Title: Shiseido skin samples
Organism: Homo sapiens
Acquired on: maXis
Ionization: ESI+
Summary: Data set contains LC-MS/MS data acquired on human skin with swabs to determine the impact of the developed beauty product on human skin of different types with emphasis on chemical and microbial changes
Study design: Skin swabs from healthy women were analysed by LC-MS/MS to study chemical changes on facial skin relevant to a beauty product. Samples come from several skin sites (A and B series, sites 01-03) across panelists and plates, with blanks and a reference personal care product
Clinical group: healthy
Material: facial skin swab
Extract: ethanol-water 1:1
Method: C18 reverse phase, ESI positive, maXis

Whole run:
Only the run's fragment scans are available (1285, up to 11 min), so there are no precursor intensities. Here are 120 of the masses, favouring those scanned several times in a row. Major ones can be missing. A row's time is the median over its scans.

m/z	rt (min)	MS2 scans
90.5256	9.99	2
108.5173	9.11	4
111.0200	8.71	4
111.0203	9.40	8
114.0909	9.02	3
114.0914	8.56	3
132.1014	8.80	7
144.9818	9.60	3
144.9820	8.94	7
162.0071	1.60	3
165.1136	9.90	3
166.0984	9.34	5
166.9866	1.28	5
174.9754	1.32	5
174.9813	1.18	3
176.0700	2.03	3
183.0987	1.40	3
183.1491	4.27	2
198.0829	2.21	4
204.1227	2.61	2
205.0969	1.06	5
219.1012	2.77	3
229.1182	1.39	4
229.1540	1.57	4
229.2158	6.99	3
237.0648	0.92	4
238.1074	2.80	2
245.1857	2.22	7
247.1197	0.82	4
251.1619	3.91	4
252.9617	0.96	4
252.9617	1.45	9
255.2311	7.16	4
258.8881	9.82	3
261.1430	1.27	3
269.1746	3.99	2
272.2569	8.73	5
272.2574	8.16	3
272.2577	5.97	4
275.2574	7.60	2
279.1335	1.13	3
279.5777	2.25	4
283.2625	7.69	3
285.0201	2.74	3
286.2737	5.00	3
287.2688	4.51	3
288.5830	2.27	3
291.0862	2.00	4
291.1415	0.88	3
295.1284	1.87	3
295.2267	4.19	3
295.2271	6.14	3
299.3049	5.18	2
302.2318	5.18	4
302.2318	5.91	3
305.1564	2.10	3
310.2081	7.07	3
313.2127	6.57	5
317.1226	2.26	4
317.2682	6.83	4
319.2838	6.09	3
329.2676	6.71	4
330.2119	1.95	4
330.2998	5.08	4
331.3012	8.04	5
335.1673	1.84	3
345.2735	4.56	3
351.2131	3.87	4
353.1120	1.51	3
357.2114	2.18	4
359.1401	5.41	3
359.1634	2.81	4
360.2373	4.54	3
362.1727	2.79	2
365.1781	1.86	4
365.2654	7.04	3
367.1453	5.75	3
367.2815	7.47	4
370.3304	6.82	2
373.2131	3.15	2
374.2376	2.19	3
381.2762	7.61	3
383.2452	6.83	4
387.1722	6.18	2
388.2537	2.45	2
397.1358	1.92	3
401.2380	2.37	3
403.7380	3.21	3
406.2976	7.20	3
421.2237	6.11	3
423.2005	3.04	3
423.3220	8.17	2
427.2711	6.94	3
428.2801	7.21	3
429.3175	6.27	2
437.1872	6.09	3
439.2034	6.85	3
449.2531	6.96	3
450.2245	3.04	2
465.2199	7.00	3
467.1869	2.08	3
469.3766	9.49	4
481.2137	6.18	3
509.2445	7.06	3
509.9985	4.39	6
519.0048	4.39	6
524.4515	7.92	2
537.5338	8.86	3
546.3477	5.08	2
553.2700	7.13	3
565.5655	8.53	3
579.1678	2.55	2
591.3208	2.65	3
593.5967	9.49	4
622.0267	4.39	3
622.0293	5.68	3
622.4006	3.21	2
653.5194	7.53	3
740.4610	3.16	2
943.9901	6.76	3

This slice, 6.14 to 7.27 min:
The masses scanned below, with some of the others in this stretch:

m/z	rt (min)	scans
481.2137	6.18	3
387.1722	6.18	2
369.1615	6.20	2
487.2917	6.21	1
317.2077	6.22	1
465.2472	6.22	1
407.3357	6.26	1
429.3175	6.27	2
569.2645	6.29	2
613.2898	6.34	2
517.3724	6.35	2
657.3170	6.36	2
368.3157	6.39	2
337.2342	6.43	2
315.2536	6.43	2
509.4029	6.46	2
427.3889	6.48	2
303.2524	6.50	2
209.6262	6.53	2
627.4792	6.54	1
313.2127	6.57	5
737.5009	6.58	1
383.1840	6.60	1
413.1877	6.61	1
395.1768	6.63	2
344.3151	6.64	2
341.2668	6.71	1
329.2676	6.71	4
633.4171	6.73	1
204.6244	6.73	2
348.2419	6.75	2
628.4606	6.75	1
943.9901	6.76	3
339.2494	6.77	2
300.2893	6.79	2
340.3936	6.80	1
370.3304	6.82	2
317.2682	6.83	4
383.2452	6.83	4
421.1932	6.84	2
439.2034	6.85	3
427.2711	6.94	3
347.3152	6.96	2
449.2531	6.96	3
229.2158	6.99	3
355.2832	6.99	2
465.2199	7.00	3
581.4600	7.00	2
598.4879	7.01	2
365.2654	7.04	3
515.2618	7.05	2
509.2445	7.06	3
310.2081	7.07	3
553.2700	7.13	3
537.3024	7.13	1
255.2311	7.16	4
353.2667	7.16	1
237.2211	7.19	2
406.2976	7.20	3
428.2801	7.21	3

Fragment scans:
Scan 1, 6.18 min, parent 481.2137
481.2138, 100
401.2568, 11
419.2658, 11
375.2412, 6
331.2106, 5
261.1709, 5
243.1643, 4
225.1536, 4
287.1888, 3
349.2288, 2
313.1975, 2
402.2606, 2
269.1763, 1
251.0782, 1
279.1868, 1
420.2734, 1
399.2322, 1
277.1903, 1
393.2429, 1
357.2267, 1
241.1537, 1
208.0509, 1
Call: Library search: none. Formula: undetermined. Mass differences fit SO3 to 401.2568.

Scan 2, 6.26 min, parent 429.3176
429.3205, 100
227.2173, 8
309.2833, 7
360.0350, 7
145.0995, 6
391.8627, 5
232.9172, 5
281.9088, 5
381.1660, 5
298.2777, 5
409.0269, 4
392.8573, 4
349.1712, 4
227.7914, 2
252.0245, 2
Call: Ion formula probably C22H46NaO6+. This ion alone may not settle the call.

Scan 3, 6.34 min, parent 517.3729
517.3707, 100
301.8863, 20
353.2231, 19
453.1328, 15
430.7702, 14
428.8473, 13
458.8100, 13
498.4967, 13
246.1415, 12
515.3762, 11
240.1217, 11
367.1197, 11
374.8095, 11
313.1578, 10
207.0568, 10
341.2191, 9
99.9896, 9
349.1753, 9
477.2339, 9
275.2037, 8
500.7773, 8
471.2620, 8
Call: Ion formula probably C26H54NaO8+. This ion alone may not settle the call. Much of the strong signal is not assigned to this ion.

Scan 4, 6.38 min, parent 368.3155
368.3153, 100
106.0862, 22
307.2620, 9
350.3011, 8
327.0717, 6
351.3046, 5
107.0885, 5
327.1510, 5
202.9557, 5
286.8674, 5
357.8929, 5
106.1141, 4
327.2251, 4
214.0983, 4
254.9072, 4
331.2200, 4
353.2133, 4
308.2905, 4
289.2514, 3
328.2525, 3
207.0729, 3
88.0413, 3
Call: Ion formula probably C22H42NO3+. This scan alone may not settle the call.

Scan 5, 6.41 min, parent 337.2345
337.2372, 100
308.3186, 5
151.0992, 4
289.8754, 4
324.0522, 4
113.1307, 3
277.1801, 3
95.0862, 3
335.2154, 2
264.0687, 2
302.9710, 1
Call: Ion formula probably C20H33O4+. This scan alone may not settle the call.

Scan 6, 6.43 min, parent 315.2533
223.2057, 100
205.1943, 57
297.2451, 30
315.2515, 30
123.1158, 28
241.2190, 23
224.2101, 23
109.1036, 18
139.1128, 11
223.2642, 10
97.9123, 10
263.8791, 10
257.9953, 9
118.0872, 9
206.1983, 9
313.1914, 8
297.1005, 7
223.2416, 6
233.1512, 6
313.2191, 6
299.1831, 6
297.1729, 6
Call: Likely formula C18H34O4 ([M+H]+, ion C18H35O4+). (p = 0.87).
Fragment ions:
  315.2515 C18H35O4+ (precursor)
  297.2451 C18H33O3+ (loss of H2O)
  241.2190 C15H29O2+ (loss of C3H6O2)
  223.2416 C16H31+ (loss of C2H4O4)
  223.2057 C15H27O+ (loss of C3H8O3)
  205.1943 C15H25+
  139.1128 C9H15O+
  123.1158 C9H15+

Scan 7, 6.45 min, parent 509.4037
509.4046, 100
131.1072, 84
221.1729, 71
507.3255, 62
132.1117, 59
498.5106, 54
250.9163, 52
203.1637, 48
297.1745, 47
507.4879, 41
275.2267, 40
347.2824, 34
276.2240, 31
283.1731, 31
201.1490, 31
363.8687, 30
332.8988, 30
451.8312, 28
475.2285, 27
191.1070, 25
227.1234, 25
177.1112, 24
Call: Ion formula probably C27H57O8+. This scan alone may not settle the call. Much of the strong signal is not assigned to this ion.

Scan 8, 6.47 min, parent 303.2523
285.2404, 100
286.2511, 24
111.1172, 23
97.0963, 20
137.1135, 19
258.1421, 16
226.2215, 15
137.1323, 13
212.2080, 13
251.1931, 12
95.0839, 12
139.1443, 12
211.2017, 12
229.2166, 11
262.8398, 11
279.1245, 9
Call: Tentatively the lipid MG 14:0 (C17H34O4, [M+H]+). (p = 0.60).
Fragment ions:
  285.2404 C17H33O3+ (loss of H2O)
  229.2166 C14H29O2+ (loss of C3H6O2)
  137.1323 C10H17+
  111.1172 C8H15+
  95.0839 C7H11+

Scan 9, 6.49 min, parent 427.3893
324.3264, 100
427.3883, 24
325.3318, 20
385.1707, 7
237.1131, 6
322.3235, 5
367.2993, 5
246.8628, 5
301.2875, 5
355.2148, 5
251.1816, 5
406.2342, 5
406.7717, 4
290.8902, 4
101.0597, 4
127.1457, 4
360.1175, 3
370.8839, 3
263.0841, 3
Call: Tentatively carboxymethyl-dimethyl-[3-(octadecanoylamino)propyl]azanium, CCCCCCCCCCCCCCCCCC(=O)NCCC[N+](C)(C)CC(=O)[O-] or a related isomer (C25H50N2O3, [M+H]+). (p = 0.57).
Fragment ions:
  427.3883 C25H51N2O3+ (precursor)
  324.3264 C21H42NO+

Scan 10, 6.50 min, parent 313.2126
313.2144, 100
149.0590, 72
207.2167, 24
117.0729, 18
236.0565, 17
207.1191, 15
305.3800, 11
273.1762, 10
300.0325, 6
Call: Ion formula probably C16H29N2O4+.

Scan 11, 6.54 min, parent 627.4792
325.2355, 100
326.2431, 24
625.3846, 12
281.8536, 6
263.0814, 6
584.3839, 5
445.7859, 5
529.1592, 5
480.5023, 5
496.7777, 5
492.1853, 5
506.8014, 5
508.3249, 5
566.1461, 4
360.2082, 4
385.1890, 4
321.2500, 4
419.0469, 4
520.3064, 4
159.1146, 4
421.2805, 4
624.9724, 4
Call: Appears at about the same time as scan 8, and together they fit one molecule, C17H34O4, as [M+H]+ there and [2M+Na]+ here. Likely the lipid MG 14:0 (C17H34O4, [2M+Na]+). This ion alone may not settle the call. (p = 0.71)

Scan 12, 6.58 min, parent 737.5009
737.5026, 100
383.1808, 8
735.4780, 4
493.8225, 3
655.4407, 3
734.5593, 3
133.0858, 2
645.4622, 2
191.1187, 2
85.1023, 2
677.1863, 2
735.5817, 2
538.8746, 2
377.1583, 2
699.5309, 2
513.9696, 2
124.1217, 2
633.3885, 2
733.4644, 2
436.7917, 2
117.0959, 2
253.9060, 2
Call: Ion formula probably C36H74NaO13+. This ion alone may not settle the call.

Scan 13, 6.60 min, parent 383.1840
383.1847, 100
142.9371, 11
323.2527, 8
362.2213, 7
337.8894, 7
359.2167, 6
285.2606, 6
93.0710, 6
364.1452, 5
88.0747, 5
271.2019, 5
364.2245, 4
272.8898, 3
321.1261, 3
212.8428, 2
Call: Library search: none. Formula: undetermined. Small ions: 93.0710 C7H9+, 88.0747 C4H10NO+.

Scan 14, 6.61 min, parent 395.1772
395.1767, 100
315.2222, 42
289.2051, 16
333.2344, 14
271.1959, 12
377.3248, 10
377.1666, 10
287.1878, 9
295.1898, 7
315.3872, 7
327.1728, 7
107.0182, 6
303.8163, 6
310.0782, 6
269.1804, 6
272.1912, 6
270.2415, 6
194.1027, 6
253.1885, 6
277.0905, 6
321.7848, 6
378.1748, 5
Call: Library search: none. Formula: undetermined. Mass differences fit H2O to 377.1666, SO3 to 315.2222.

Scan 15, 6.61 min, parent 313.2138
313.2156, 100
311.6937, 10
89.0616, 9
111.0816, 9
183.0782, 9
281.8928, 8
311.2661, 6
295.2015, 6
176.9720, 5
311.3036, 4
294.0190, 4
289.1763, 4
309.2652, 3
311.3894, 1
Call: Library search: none. Formula: undetermined. Mass differences fit H2O to 295.2015. Small ions: 89.0616 C4H9O2+.

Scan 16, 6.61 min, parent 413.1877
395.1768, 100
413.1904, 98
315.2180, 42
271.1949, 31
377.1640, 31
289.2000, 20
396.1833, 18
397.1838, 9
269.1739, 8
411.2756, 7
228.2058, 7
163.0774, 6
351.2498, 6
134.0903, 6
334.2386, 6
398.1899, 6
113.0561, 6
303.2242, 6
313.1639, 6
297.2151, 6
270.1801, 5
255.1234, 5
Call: [M+H]+ of C23H28N2O3S; best candidate, uncertain: Cinalukast, CCC(CC)(CC(=O)Nc1cccc(C=Cc2nc(C3CCC3)cs2)c1)C(=O)O. This scan alone may not settle the call. (p = 0.51).
Candidates for C23H28N2O3S [M+H]+, with the chance of each:
  0.51 Cinalukast, CCC(CC)(CC(=O)Nc1cccc(C=Cc2nc(C3CCC3)cs2)c1)C(=O)O
  0.49 something else
Fragment ions:
  413.1904 C23H29N2O3S+ (precursor)
  395.1768 C23H27N2O2S+ (loss of H2O)
  313.1639 C20H25OS+
  255.1234 C17H19S+

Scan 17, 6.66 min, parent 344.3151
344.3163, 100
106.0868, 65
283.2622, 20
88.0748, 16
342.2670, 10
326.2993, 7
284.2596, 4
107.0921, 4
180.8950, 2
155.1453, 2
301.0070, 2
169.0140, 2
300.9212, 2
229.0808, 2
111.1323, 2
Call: Ion formula probably C20H42NO3+. This scan alone may not settle the call. (p = 0.84).
Candidates for C20H41NO3 [M+H]+, with the chance of each:
  0.13 N-[2-(2-hydroxyethoxy)ethyl]hexadecanamide, CCCCCCCCCCCCCCCC(=O)NCCOCCO
  0.87 something else
Fragment ions:
  344.3163 C20H42NO3+ (precursor)
  284.2596 C17H34NO2+ (loss of C3H8O)
  283.2622 C18H35O2+ (loss of C2H7NO)
  106.0868 C4H12NO2+
  88.0748 C4H10NO+

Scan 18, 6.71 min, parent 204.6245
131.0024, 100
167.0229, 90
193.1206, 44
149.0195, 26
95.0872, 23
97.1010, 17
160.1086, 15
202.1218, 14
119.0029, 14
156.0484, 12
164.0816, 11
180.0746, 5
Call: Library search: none. Formula: undetermined.

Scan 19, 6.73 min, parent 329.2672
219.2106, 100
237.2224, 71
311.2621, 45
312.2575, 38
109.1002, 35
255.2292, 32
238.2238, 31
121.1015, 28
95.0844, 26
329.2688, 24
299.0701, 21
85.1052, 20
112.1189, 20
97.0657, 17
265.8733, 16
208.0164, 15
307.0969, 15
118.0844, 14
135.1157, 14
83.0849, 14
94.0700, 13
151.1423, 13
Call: Likely formula C19H36O4 ([M+H]+, ion C19H37O4+). (p = 0.82).
Fragment ions:
  329.2688 C19H37O4+ (precursor)
  311.2621 C19H35O3+ (loss of H2O)
  255.2292 C16H31O2+ (loss of C3H6O2)
  237.2224 C16H29O+ (loss of C3H8O3)
  219.2106 C16H27+
  135.1157 C10H15+
  121.1015 C9H13+
  109.1002 C8H13+
  97.0657 C6H9O+
  95.0844 C7H11+
  83.0849 C6H11+

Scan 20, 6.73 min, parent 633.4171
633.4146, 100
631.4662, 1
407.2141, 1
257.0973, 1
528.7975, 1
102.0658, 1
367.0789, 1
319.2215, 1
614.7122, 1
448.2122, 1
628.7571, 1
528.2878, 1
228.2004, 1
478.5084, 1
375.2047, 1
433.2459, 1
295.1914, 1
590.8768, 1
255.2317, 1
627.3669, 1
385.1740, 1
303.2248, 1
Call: The ion is C31H62NaO11+. This ion alone may not settle the call.

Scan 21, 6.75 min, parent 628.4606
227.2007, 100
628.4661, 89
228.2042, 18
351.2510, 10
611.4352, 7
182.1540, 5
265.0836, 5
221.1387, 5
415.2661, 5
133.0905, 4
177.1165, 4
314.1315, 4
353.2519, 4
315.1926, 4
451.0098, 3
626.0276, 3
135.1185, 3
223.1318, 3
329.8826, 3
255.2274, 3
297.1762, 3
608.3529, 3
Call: Tentatively CCCCCCCCCCCC(=O)OCCOCCOCCOCCOCCOCCOCCOCCOCCOC or a related isomer (C31H62O11, [M+NH4]+). This scan alone may not settle the call. (p = 0.60).
Fragment ions:
  628.4661 C31H66NO11+ (precursor)
  611.4352 C31H63O11+ (loss of NH3)
  227.2007 C14H27O2+
  221.1387 C10H21O5+
  182.1540 C11H20NO+

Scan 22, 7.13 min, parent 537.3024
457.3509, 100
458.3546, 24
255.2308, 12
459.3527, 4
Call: Tentatively CCCCCCCCCCCCCCOCCOCCOCCOCCOCCOS(=O)(=O)O or a related isomer (C24H50O9S, [M+Na]+). (p = 0.70). Likely class: Organic sulfuric acids and derivatives.
Fragment ions:
  457.3509 C24H50NaO6+ (loss of SO3)
  255.2308 C16H31O2+

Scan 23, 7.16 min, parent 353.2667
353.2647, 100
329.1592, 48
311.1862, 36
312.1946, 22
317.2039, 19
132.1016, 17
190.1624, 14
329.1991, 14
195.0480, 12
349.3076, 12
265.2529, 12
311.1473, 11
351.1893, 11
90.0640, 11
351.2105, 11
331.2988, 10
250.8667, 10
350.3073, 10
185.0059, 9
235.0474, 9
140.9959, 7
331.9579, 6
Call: The ion is C19H38NaO4+. This ion alone may not settle the call. Much of the strong signal is not assigned to this ion.

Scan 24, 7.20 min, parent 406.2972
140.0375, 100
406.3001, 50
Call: Tentatively 2-[methyl(octadecanoyl)amino]ethanesulfonic acid, CCCCCCCCCCCCCCCCCC(=O)N(C)CCS(=O)(=O)O or a related isomer (C21H43NO4S, [M+H]+). (p = 0.50). Likely class: Fatty Acyls.
Fragment ions:
  406.3001 C21H44NO4S+ (precursor)
  140.0375 C3H10NO3S+

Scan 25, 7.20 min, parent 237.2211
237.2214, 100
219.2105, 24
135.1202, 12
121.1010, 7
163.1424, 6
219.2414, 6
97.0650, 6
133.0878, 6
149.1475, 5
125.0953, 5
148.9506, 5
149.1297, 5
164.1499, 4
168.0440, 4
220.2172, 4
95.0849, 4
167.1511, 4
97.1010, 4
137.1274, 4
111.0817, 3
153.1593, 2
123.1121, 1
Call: Likely formula C16H28O ([M+H]+, ion C16H29O+).

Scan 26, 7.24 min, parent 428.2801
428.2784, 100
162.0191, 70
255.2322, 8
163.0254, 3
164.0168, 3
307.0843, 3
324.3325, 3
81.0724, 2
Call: Comes out with scan 24, and together they fit one molecule, C21H43NO4S, as [M+H]+ there and [M+Na]+ here. So this ion is probably C21H43NNaO4S+.

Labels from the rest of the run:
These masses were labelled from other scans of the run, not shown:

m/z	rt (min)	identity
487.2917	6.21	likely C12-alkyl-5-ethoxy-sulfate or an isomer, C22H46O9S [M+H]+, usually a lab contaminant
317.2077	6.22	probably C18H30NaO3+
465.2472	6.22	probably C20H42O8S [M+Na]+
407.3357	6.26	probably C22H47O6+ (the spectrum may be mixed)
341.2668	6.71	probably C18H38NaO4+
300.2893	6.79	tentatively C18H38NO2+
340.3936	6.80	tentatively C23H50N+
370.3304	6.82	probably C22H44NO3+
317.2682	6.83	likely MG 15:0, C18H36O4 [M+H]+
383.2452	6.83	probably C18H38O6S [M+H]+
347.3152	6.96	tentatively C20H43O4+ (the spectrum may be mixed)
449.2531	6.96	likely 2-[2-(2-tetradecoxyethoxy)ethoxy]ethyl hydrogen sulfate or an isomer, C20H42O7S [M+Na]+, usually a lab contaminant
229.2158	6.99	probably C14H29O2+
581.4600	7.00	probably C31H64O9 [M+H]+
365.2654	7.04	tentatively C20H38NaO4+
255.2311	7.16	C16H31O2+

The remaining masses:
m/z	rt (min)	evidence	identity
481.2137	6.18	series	probably a PEG-type polymer or detergent, one of a series 44.026 Da apart in neutral mass
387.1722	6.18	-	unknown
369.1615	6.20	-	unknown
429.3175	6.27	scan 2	tentatively C22H46NaO6+
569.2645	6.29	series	probably a PEG-type polymer or detergent, one of a series 44.026 Da apart in neutral mass
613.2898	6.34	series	probably a PEG-type polymer or detergent, one of a series 44.026 Da apart in neutral mass
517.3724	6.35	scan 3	tentatively C26H54NaO8+ (the spectrum may be mixed)
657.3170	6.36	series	probably a PEG-type polymer or detergent, one of a series 44.026 Da apart in neutral mass
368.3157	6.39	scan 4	tentatively C22H42NO3+
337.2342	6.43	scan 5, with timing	tentatively C20H33O4+, though it may just be [M+Na]+ of the molecule that gives 315.2536 (C18H34O4)
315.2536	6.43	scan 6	probably C18H34O4 [M+H]+
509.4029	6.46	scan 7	tentatively C27H57O8+ (the spectrum may be mixed)
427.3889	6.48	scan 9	tentatively carboxymethyl-dimethyl-[3-(octadecanoylamino)propyl]azanium or an isomer, C25H50N2O3 [M+H]+, usually a lab contaminant
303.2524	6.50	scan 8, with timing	probably [M+H]+ of the molecule that gives 627.4792 (likely MG 14:0)
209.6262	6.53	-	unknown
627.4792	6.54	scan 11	likely MG 14:0, C17H34O4 [2M+Na]+
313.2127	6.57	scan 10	tentatively C16H29N2O4+
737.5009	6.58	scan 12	tentatively C36H74NaO13+
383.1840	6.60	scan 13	unknown
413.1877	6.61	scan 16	tentatively Cinalukast, C23H28N2O3S [M+H]+
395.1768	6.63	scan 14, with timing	probably [M+H-H2O]+ of the molecule that gives 413.1877 (tentatively Cinalukast)
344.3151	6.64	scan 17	tentatively C20H42NO3+
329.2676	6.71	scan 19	probably C19H36O4 [M+H]+
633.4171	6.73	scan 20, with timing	probably [M+Na]+ of the molecule that gives 628.4606 (C31H62O11), usually a lab contaminant
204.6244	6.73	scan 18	unknown
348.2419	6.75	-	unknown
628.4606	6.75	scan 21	tentatively CCCCCCCCCCCC(=O)OCCOCCOCCOCCOCCOCCOCCOCCOCCOC or an isomer, C31H62O11 [M+NH4]+, usually a lab contaminant
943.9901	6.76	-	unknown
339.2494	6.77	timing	probably [M+Na]+ of the molecule that gives 317.2682 (likely MG 15:0)
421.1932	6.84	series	probably a PEG-type polymer or detergent, one of a series 44.026 Da apart in neutral mass
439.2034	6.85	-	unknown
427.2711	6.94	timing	probably [M+H]+ of the molecule that gives 449.2531 (C20H42O7S), usually a lab contaminant
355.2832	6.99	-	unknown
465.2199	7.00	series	probably a PEG-type polymer or detergent, one of a series 44.026 Da apart in neutral mass
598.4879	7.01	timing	probably [M+NH4]+ of the molecule that gives 581.4600 (C31H64O9)
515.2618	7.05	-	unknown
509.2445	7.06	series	probably a PEG-type polymer or detergent, one of a series 44.026 Da apart in neutral mass
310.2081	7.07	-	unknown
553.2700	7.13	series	probably a PEG-type polymer or detergent, one of a series 44.026 Da apart in neutral mass
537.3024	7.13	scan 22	tentatively CCCCCCCCCCCCCCOCCOCCOCCOCCOCCOS(=O)(=O)O or an isomer, C24H50O9S [M+Na]+, usually a lab contaminant
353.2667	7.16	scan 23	probably C19H38NaO4+ (the spectrum may be mixed)
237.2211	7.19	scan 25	probably C16H28O [M+H]+
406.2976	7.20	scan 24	tentatively 2-[methyl(octadecanoyl)amino]ethanesulfonic acid or an isomer, C21H43NO4S [M+H]+
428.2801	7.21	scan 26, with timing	probably [M+Na]+ of the molecule that gives 406.2976 (C21H43NO4S)

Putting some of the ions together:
- At 6.54 min, 2 masses probably come from one molecule, likely MG 14:0 (C17H34O4): 627.4792 [2M+Na]+ and 303.2524 [M+H]+.
- At 6.61 min, 2 masses probably come from one molecule, tentatively Cinalukast (C23H28N2O3S): 413.1877 [M+H]+ and 395.1768 [M+H-H2O]+.
- At 6.75 min, 2 masses probably come from one molecule, tentatively CCCCCCCCCCCC(=O)OCCOCCOCCOCCOCCOCCOCCOCCOCCOC or an isomer (C31H62O11), usually a lab contaminant: 628.4606 [M+NH4]+ and 633.4171 [M+Na]+.
- At 6.83 min, 2 masses probably come from one molecule, likely MG 15:0 (C18H36O4): 317.2682 [M+H]+ and 339.2494 [M+Na]+.
- At 6.96 min, 2 masses probably come from one molecule, likely 2-[2-(2-tetradecoxyethoxy)ethoxy]ethyl hydrogen sulfate or an isomer (C20H42O7S), usually a lab contaminant: 449.2531 [M+Na]+ and 427.2711 [M+H]+.
- At 7.00 min, 2 masses probably come from one molecule, C31H64O9: 581.4600 [M+H]+ and 598.4879 [M+NH4]+.
- At 7.20 min, 2 masses probably come from one molecule, tentatively 2-[methyl(octadecanoyl)amino]ethanesulfonic acid or an isomer (C21H43NO4S): 406.2976 [M+H]+ and 428.2801 [M+Na]+.